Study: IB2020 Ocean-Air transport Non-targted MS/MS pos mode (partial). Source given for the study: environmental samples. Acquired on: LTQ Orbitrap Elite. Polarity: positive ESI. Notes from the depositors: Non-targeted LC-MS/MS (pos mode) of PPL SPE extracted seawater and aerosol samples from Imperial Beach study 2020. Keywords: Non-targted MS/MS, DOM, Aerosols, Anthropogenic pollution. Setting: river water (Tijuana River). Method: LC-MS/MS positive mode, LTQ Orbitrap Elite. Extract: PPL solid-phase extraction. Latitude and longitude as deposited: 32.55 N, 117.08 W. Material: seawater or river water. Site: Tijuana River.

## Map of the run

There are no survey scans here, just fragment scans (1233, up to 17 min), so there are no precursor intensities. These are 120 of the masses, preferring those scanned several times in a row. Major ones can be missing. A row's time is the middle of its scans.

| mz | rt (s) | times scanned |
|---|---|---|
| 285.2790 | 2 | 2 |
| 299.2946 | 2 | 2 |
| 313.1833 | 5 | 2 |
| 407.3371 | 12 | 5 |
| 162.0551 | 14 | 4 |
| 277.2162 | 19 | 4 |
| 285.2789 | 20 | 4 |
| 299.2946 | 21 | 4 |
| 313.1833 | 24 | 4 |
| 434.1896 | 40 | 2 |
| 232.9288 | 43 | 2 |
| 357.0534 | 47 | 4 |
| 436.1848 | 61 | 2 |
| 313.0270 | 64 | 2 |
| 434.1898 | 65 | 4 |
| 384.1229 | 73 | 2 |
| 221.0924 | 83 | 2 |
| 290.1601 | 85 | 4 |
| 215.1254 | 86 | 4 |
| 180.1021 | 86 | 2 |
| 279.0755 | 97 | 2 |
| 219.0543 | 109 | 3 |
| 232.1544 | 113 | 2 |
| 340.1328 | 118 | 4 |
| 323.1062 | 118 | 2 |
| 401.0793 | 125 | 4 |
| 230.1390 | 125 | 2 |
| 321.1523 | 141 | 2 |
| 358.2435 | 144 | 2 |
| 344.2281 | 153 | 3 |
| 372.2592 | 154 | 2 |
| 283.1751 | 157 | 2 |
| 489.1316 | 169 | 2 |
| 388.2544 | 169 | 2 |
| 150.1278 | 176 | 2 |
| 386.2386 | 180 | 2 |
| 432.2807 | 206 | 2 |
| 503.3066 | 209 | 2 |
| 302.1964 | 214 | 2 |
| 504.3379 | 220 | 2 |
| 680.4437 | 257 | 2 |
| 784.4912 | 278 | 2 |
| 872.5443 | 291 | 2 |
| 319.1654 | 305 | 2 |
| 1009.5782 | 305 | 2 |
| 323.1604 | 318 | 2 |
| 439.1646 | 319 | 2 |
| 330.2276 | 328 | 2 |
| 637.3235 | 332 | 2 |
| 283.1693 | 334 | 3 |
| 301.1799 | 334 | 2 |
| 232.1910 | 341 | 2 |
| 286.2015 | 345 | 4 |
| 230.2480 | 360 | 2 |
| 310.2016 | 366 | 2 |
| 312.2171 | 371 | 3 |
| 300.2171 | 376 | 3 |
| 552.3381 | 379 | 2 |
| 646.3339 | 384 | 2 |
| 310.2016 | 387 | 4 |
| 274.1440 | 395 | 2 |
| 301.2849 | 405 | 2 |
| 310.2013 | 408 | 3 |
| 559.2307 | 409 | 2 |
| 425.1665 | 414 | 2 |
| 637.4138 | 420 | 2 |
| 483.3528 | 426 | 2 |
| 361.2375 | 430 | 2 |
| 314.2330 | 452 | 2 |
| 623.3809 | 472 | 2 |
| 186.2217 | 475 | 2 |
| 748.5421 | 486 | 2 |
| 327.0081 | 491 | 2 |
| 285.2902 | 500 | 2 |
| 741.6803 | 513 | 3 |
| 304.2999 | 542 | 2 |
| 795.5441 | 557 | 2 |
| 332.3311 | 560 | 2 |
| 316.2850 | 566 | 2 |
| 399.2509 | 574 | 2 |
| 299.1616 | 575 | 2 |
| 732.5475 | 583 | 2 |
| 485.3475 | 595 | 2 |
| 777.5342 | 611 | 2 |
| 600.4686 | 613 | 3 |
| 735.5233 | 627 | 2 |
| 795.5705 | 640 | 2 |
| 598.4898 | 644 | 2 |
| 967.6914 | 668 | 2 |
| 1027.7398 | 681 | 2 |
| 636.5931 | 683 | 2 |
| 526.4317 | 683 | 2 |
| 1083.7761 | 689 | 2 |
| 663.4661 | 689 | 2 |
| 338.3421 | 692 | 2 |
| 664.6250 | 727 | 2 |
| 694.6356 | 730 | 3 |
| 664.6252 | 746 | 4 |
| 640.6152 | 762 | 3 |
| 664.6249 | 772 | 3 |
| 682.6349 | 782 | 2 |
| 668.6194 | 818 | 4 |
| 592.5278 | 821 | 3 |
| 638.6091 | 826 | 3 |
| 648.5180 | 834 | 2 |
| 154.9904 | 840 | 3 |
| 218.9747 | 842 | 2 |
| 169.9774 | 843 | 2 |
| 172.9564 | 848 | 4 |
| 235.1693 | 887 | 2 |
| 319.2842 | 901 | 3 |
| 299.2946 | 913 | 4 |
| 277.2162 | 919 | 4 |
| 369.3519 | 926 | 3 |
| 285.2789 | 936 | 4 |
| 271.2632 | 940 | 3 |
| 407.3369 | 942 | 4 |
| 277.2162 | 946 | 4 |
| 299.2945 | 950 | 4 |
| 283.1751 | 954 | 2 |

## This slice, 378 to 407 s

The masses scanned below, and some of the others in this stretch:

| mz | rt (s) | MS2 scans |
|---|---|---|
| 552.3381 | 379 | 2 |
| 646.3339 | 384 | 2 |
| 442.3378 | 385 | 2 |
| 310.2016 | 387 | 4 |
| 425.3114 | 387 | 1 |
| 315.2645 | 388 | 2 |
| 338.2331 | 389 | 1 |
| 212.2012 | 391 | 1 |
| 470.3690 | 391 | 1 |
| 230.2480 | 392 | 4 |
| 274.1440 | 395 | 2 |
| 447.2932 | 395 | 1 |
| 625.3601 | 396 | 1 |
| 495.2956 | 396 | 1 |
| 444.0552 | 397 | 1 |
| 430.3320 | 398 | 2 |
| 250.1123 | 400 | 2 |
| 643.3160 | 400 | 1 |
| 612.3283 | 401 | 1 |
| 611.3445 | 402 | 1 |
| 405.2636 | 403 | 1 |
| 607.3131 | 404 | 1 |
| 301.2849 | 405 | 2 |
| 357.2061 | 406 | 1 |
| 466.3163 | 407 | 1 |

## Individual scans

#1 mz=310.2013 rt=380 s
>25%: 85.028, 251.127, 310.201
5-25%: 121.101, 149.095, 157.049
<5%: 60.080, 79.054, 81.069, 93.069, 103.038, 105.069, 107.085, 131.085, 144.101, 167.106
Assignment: Level 3: CAR 10:3 | C17H27NO4 | [M+H]+.
Peak formulas, by exact mass:
310.201 = precursor
251.127 = C14H19O4+ (C3H9N lost)
167.106 = C10H15O2+ (C7H13NO2 lost)
157.049 = C7H9O4+ (C10H19N lost)
149.095 = C10H13O+ (C7H15NO3 lost)
144.101 = C7H14NO2+ (C10H14O2 lost)
131.085 = C10H11+ (C7H17NO4 lost)
121.101 = C9H13+ (C8H15NO4 lost)
93.069 = C7H9+
85.028 = C4H5O2+
81.069 = C6H9+

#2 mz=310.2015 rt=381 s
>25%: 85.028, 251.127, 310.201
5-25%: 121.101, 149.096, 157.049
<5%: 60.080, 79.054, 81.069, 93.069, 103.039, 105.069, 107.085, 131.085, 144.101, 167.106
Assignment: Lipid: CAR 10:3 (C17H27NO4, [M+H]+). The chain is known only by its carbons and double bonds.
Peak formulas, by exact mass:
310.201 = precursor
251.127 = C14H19O4+ (C3H9N lost)
167.106 = C10H15O2+ (C7H13NO2 lost)
157.049 = C7H9O4+ (C10H19N lost)
149.096 = C10H13O+ (C7H15NO3 lost)
144.101 = C7H14NO2+ (C10H14O2 lost)
131.085 = C10H11+ (C7H17NO4 lost)
121.101 = C9H13+ (C8H15NO4 lost)
93.069 = C7H9+
85.028 = C4H5O2+

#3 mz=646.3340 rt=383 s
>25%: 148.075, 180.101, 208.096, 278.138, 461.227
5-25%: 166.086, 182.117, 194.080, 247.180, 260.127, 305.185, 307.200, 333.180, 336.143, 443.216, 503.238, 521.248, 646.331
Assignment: Tentative formulas, best first: C33H48N3O10+ 0.52. If right, neutral C33H47N3O10, [M+H]+. Assuming C33H48N3O10+: peaks explained: 521.248 C26H37N2O9+, 503.238 C26H35N2O8+, 461.227 C24H33N2O7+, 443.216 C24H31N2O6+, 336.143 C17H22NO6+, 333.180 C18H25N2O4+, 307.200 C17H27N2O3+, 305.185 C17H25N2O3+, 278.138 C15H20NO4+, 260.127 C15H18NO3+, 247.180 C15H23N2O+, 208.096 C11H14NO3+, 194.080 C10H12NO3+, 182.117 C10H16NO2+, 180.101 C10H14NO2+, 166.086 C9H12NO2+, 148.075 C9H10NO+. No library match.

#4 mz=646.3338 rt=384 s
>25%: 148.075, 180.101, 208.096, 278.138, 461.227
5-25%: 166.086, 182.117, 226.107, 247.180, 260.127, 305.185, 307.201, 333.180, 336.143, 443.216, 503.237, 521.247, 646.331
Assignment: Tentative formulas, best first: C33H48N3O10+ 0.56. If right, neutral C33H47N3O10, [M+H]+. Assuming C33H48N3O10+: assigned ions: 521.247 C26H37N2O9+, 503.237 C26H35N2O8+, 461.227 C24H33N2O7+, 443.216 C24H31N2O6+, 336.143 C17H22NO6+, 333.180 C18H25N2O4+, 307.201 C17H27N2O3+, 305.185 C17H25N2O3+, 278.138 C15H20NO4+, 260.127 C15H18NO3+, 247.180 C15H23N2O+, 226.107 C11H16NO4+, 208.096 C11H14NO3+, 182.117 C10H16NO2+, 180.101 C10H14NO2+, 166.086 C9H12NO2+, 148.075 C9H10NO+. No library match.

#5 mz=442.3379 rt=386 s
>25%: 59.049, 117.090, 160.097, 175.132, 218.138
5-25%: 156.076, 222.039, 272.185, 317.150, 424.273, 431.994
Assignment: Ion formula probably C21H48NO8+. (p = 0.74). Class: Organooxygen compounds.
Peak formulas, by exact mass:
218.138 = C10H20NO4+
175.132 = C9H19O3+
160.097 = C7H14NO3+
117.090 = C6H13O2+
59.049 = C3H7O+

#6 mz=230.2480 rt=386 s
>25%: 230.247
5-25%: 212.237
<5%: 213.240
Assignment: Ion C14H32NO+, likely [M+H]+ of C14H31NO; structure open. (p = 0.97).
Peak formulas, by exact mass:
230.247 = precursor
212.237 = C14H30N+ (H2O lost)

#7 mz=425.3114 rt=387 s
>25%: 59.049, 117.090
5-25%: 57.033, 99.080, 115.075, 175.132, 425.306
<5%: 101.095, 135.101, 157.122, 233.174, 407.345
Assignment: Level 2: PPG (7) | C21H44O8 | [M+H]+ | CC(O)COC(C)COC(C)COC(C)COC(C)COC(C)COC(C)CO.
Peak formulas, by exact mass:
425.306 = precursor
233.174 = C12H25O4+ (C9H20O4 lost)
175.132 = C9H19O3+
117.090 = C6H13O2+
115.075 = C6H11O2+
99.080 = C6H11O+
59.049 = C3H7O+
57.033 = C3H5O+

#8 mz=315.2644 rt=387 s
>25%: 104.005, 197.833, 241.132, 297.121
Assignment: Ion formula probably C17H35N2O3+. A better scan would help confirm this.

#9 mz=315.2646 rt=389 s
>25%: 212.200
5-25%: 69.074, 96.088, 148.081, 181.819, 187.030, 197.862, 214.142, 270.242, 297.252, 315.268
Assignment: The ion is C17H35N2O3+. (p = 0.91).
Peak formulas, by exact mass:
297.252 = C17H33N2O2+ (H2O lost)
270.242 = C16H32NO2+ (CH3NO lost)
214.142 = C11H20NO3+ (C6H15N lost)
212.200 = C13H26NO+ (C4H9NO2 lost)
Structure candidates, most likely first:
2-[3-(decanoylamino)propyl-dimethylazaniumyl]acetate, CCCCCCCCCC(=O)NCCC[N+](C)(C)CC(=O)[O-] as [M+H]+: 27%
carboxymethyl-[3-(decanoylamino)propyl]-dimethylazanium, CCCCCCCCCC(=O)NCCC[N+](C)(C)CC(=O)O as [M]+: 7%
other: 66%

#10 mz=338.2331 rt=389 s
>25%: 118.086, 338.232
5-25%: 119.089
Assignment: Ion C19H32NO4+, likely [M+H]+ of C19H31NO4; structure open. (p = 0.92). Class: Prenol lipids.
Peak formulas, by exact mass:
338.232 = precursor
118.086 = C5H12NO2+
Structure candidates for C19H31NO4 [M+H]+, most likely first:
C=C1CCCC2(C)CC3OC(=O)C(CNC(C)(CO)CO)C3CC12: 14%
C=C1CCCC2(C)CC3OC(=O)C(CN(CCO)CCO)C3CC12 (in silico): 13%
other: 73%

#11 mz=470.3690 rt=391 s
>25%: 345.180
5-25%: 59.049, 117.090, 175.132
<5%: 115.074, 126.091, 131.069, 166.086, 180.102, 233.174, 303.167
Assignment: The ion is C23H52NO8+. A better scan would help confirm this.

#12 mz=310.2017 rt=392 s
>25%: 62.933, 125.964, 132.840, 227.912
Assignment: Ion formula probably C17H28NO4+.

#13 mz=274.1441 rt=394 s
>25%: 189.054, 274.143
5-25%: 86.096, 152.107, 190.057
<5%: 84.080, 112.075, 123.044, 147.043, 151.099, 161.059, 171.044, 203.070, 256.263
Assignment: [M+H]+ of C16H19NO3; best candidate, uncertain: O=C(C=CC=Cc1ccc(O)c(O)c1)N1CCCCC1. (p = 0.66).
Peak formulas, by exact mass:
274.143 = precursor
189.054 = C11H9O3+ (C5H11N lost)
161.059 = C10H9O2+ (C6H11NO lost)
152.107 = C9H14NO+ (C7H6O2 lost)
123.044 = C7H7O2+ (C9H13NO lost)
112.075 = C6H10NO+ (C10H10O2 lost)
86.096 = C5H12N+ (C11H8O3 lost)
Structure candidates for C16H19NO3 [M+H]+, most likely first:
O=C(C=CC=Cc1ccc(O)c(O)c1)N1CCCCC1: 66%
other: 34%

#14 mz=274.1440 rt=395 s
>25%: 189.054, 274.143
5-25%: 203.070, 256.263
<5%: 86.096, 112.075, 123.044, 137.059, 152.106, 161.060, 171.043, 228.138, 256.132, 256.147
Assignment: [M+H]+ of C16H19NO3; best candidate, uncertain: O=C(C=CC=Cc1ccc(O)c(O)c1)N1CCCCC1. (p = 0.62).
Peak formulas, by exact mass:
274.143 = precursor
203.070 = C12H11O3+ (C4H9N lost)
189.054 = C11H9O3+ (C5H11N lost)
161.060 = C10H9O2+ (C6H11NO lost)
152.106 = C9H14NO+ (C7H6O2 lost)
123.044 = C7H7O2+ (C9H13NO lost)
112.075 = C6H10NO+ (C10H10O2 lost)
86.096 = C5H12N+ (C11H8O3 lost)
Structure candidates for C16H19NO3 [M+H]+, most likely first:
O=C(C=CC=Cc1ccc(O)c(O)c1)N1CCCCC1: 62%
other: 38%

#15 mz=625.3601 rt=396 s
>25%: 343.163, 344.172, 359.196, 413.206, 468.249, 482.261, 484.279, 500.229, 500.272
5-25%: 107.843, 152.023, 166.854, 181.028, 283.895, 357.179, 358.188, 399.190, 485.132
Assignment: Ion formula probably C34H49N4O7+. A better scan would help confirm this. (p = 0.77).
Peak formulas, by exact mass:
500.272 = C27H38N3O6+ (C7H11NO lost)
484.279 = C27H38N3O5+ (C7H11NO2 lost)
482.261 = C27H36N3O5+ (C7H13NO2 lost)
468.249 = C28H36O6+•
413.206 = C23H29N2O5+
399.190 = C22H27N2O5+
359.196 = C20H27N2O4+
358.188 = C20H26N2O4+•
357.179 = C20H25N2O4+
344.172 = C19H24N2O4+•
343.163 = C19H23N2O4+

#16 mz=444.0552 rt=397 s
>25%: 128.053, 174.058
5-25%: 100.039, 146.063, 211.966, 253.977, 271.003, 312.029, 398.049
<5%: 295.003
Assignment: Likely Cc1onc(-c2c(Cl)cccc2Cl)c1C(=O)NCC1NC(C(=O)O)C(C)(C)S1 (C18H19Cl2N3O4S, [M+H]+). (p = 0.74).
Peak formulas, by exact mass:
312.029 = C13H12Cl2N3O2+ (C5H8O2S lost)
271.003 = C11H9Cl2N2O2+ (piece *NC(=O)c1c(-c2c(Cl)cccc2Cl)noc1C)
211.966 = C9H4Cl2NO+
174.058 = C7H12NO2S+ (piece *CC1NC(C(=O)O)C(C)(C)S1)
146.063 = C6H12NOS+
128.053 = C6H10NS+
100.039 = C4H6NO2+
Structure candidates for C18H19Cl2N3O4S [M+H]+, most likely first:
Cc1onc(-c2c(Cl)cccc2Cl)c1C(=O)NCC1NC(C(=O)O)C(C)(C)S1: 74%
other: 26%

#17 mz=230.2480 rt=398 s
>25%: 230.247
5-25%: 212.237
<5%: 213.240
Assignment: Ion C14H32NO+, likely [M+H]+ of C14H31NO; structure open. (p = 0.97).
Peak formulas, by exact mass:
230.247 = precursor
212.237 = C14H30N+ (H2O lost)

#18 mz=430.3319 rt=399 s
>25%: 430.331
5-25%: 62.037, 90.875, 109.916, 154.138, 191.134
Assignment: Ion formula probably C27H44NO3+.

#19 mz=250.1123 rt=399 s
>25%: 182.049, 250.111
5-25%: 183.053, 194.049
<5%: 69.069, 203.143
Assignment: [M+H]+ of C11H15N5S; best candidate, uncertain: N-(3-methylbut-2-enyl)-2-methylsulfanyl-7H-purin-6-amine, CSc1nc(NCC=C(C)C)c2[nH]cnc2n1. (p = 0.62).
Peak formulas, by exact mass:
250.111 = precursor
194.049 = C7H8N5S+ (C4H8 lost)
182.049 = C6H8N5S+ (C5H8 lost)
Structure candidates for C11H15N5S [M+H]+, most likely first:
N-(3-methylbut-2-enyl)-2-methylsulfanyl-7H-purin-6-amine, CSc1nc(NCC=C(C)C)c2[nH]cnc2n1: 62%
other: 38%

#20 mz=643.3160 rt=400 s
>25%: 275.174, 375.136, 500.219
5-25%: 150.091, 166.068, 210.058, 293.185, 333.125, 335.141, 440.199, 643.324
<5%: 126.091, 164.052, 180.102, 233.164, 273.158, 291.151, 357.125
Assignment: Ion C33H47N4O7S+, likely [M+H]+ of C33H46N4O7S; structure open. (p = 0.75).
Peak formulas, by exact mass:
500.219 = C26H34N3O5S+ (C7H13NO2 lost)
440.199 = C24H30N3O3S+
375.136 = C19H23N2O4S+
293.185 = C16H25N2O3+
291.151 = C16H23N2OS+
275.174 = C16H23N2O2+
210.058 = C10H12NO2S+
180.102 = C10H14NO2+
166.068 = C9H12NS+
150.091 = C9H12NO+
126.091 = C7H12NO+

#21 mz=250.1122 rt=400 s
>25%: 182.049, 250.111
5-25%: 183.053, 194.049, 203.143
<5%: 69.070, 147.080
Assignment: [M+H]+ of C11H15N5S; best candidate, uncertain: N-(3-methylbut-2-enyl)-2-methylsulfanyl-7H-purin-6-amine, CSc1nc(NCC=C(C)C)c2[nH]cnc2n1. (p = 0.61).
Peak formulas, by exact mass:
250.111 = precursor
194.049 = C7H8N5S+ (C4H8 lost)
182.049 = C6H8N5S+ (C5H8 lost)
Structure candidates for C11H15N5S [M+H]+, most likely first:
N-(3-methylbut-2-enyl)-2-methylsulfanyl-7H-purin-6-amine, CSc1nc(NCC=C(C)C)c2[nH]cnc2n1: 61%
other: 39%

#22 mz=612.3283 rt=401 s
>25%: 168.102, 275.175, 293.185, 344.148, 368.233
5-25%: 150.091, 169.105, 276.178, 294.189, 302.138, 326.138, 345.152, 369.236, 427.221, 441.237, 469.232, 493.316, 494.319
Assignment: Ion C33H46N3O8+, likely [M+H]+ of C33H45N3O8; structure open. (p = 0.77).
Peak formulas, by exact mass:
493.316 = C31H43NO4+•
469.232 = C26H33N2O6+ (C7H13NO2 lost)
441.237 = C25H33N2O5+ (C8H13NO3 lost)
427.221 = C24H31N2O5+ (C9H15NO3 lost)
344.148 = C19H22NO5+
326.138 = C19H20NO4+
302.138 = C17H20NO4+
293.185 = C16H25N2O3+
275.175 = C16H23N2O2+
168.102 = C9H14NO2+
150.091 = C9H12NO+

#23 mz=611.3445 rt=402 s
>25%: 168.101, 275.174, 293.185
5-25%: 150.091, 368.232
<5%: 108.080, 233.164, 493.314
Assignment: Ion C33H47N4O7+, likely [M+H]+ of C33H46N4O7; structure open. A better scan would help confirm this. (p = 0.83).
Peak formulas, by exact mass:
368.232 = C22H30N3O2+
293.185 = C16H25N2O3+
275.174 = C16H23N2O2+
168.101 = C9H14NO2+
150.091 = C9H12NO+

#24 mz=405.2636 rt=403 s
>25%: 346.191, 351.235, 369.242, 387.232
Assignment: Ion formula probably C24H37O5+.

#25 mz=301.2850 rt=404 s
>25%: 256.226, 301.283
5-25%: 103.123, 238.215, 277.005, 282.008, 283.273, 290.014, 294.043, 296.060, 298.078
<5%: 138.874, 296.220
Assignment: The ion is C17H37N2O2+. (p = 0.99).
Peak formulas, by exact mass:
301.283 = precursor
283.273 = C17H35N2O+ (H2O lost)
256.226 = C15H30NO2+ (C2H7N lost)
238.215 = C15H28NO+
103.123 = C5H15N2+ (C12H22O2 lost)

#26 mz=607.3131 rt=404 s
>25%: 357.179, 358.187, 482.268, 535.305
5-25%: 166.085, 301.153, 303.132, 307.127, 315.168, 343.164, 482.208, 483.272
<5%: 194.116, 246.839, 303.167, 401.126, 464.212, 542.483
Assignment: Ion formula probably C33H43N4O7+. (p = 0.86). Class: Tetrapyrroles and derivatives. A better scan would help confirm this.
Peak formulas, by exact mass:
482.268 = C32H36NO3+ (CH7N3O4 lost)
358.187 = C20H26N2O4+•
357.179 = C20H25N2O4+
343.164 = C19H23N2O4+
315.168 = C18H23N2O3+
307.127 = C15H19N2O5+
303.132 = C16H19N2O4+
301.153 = C17H21N2O3+
166.085 = C9H12NO2+

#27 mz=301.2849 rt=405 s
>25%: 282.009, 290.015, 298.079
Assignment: The ion is C17H37N2O2+. A better scan would help confirm this.

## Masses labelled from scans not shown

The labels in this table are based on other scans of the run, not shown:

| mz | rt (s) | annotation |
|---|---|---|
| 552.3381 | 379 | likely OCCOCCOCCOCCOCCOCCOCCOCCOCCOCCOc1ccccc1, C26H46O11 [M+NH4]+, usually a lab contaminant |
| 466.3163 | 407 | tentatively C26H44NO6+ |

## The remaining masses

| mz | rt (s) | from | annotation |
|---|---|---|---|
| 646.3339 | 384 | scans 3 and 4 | no label |
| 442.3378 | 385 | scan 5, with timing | probably [M+NH4]+ of the molecule that gives 425.3114 (putatively PPG (7)), usually a lab contaminant |
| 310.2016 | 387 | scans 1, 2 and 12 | CAR 10:3, C17H27NO4 [M+H]+ |
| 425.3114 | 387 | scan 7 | putatively PPG (7), C21H44O8 [M+H]+, usually a lab contaminant |
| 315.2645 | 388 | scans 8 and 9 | tentatively C17H35N2O3+ |
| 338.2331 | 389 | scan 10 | probably C19H31NO4 [M+H]+ |
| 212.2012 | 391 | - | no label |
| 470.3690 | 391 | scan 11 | probably C23H52NO8+ |
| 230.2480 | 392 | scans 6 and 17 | probably C14H31NO [M+H]+ |
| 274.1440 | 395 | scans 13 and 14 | tentatively O=C(C=CC=Cc1ccc(O)c(O)c1)N1CCCCC1, C16H19NO3 [M+H]+ |
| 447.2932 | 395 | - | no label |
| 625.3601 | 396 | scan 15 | tentatively C34H49N4O7+ |
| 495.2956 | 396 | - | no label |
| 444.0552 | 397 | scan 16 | likely Cc1onc(-c2c(Cl)cccc2Cl)c1C(=O)NCC1NC(C(=O)O)C(C)(C)S1, C18H19Cl2N3O4S [M+H]+ |
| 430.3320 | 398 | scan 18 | tentatively C27H44NO3+ |
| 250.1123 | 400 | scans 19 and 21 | tentatively N-(3-methylbut-2-enyl)-2-methylsulfanyl-7H-purin-6-amine, C11H15N5S [M+H]+ |
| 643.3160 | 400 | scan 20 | probably C33H46N4O7S [M+H]+ |
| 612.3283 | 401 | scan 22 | probably C33H45N3O8 [M+H]+ |
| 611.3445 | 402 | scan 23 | probably C33H46N4O7 [M+H]+ |
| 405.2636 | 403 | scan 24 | tentatively C24H37O5+ |
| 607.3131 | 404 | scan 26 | tentatively C33H43N4O7+ |
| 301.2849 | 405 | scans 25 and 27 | C17H37N2O2+ |
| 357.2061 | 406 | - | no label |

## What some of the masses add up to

- At 387 s, 2 masses probably come from one molecule, putatively PPG (7) (C21H44O8), usually a lab contaminant: 425.3114 [M+H]+ and 442.3378 [M+NH4]+.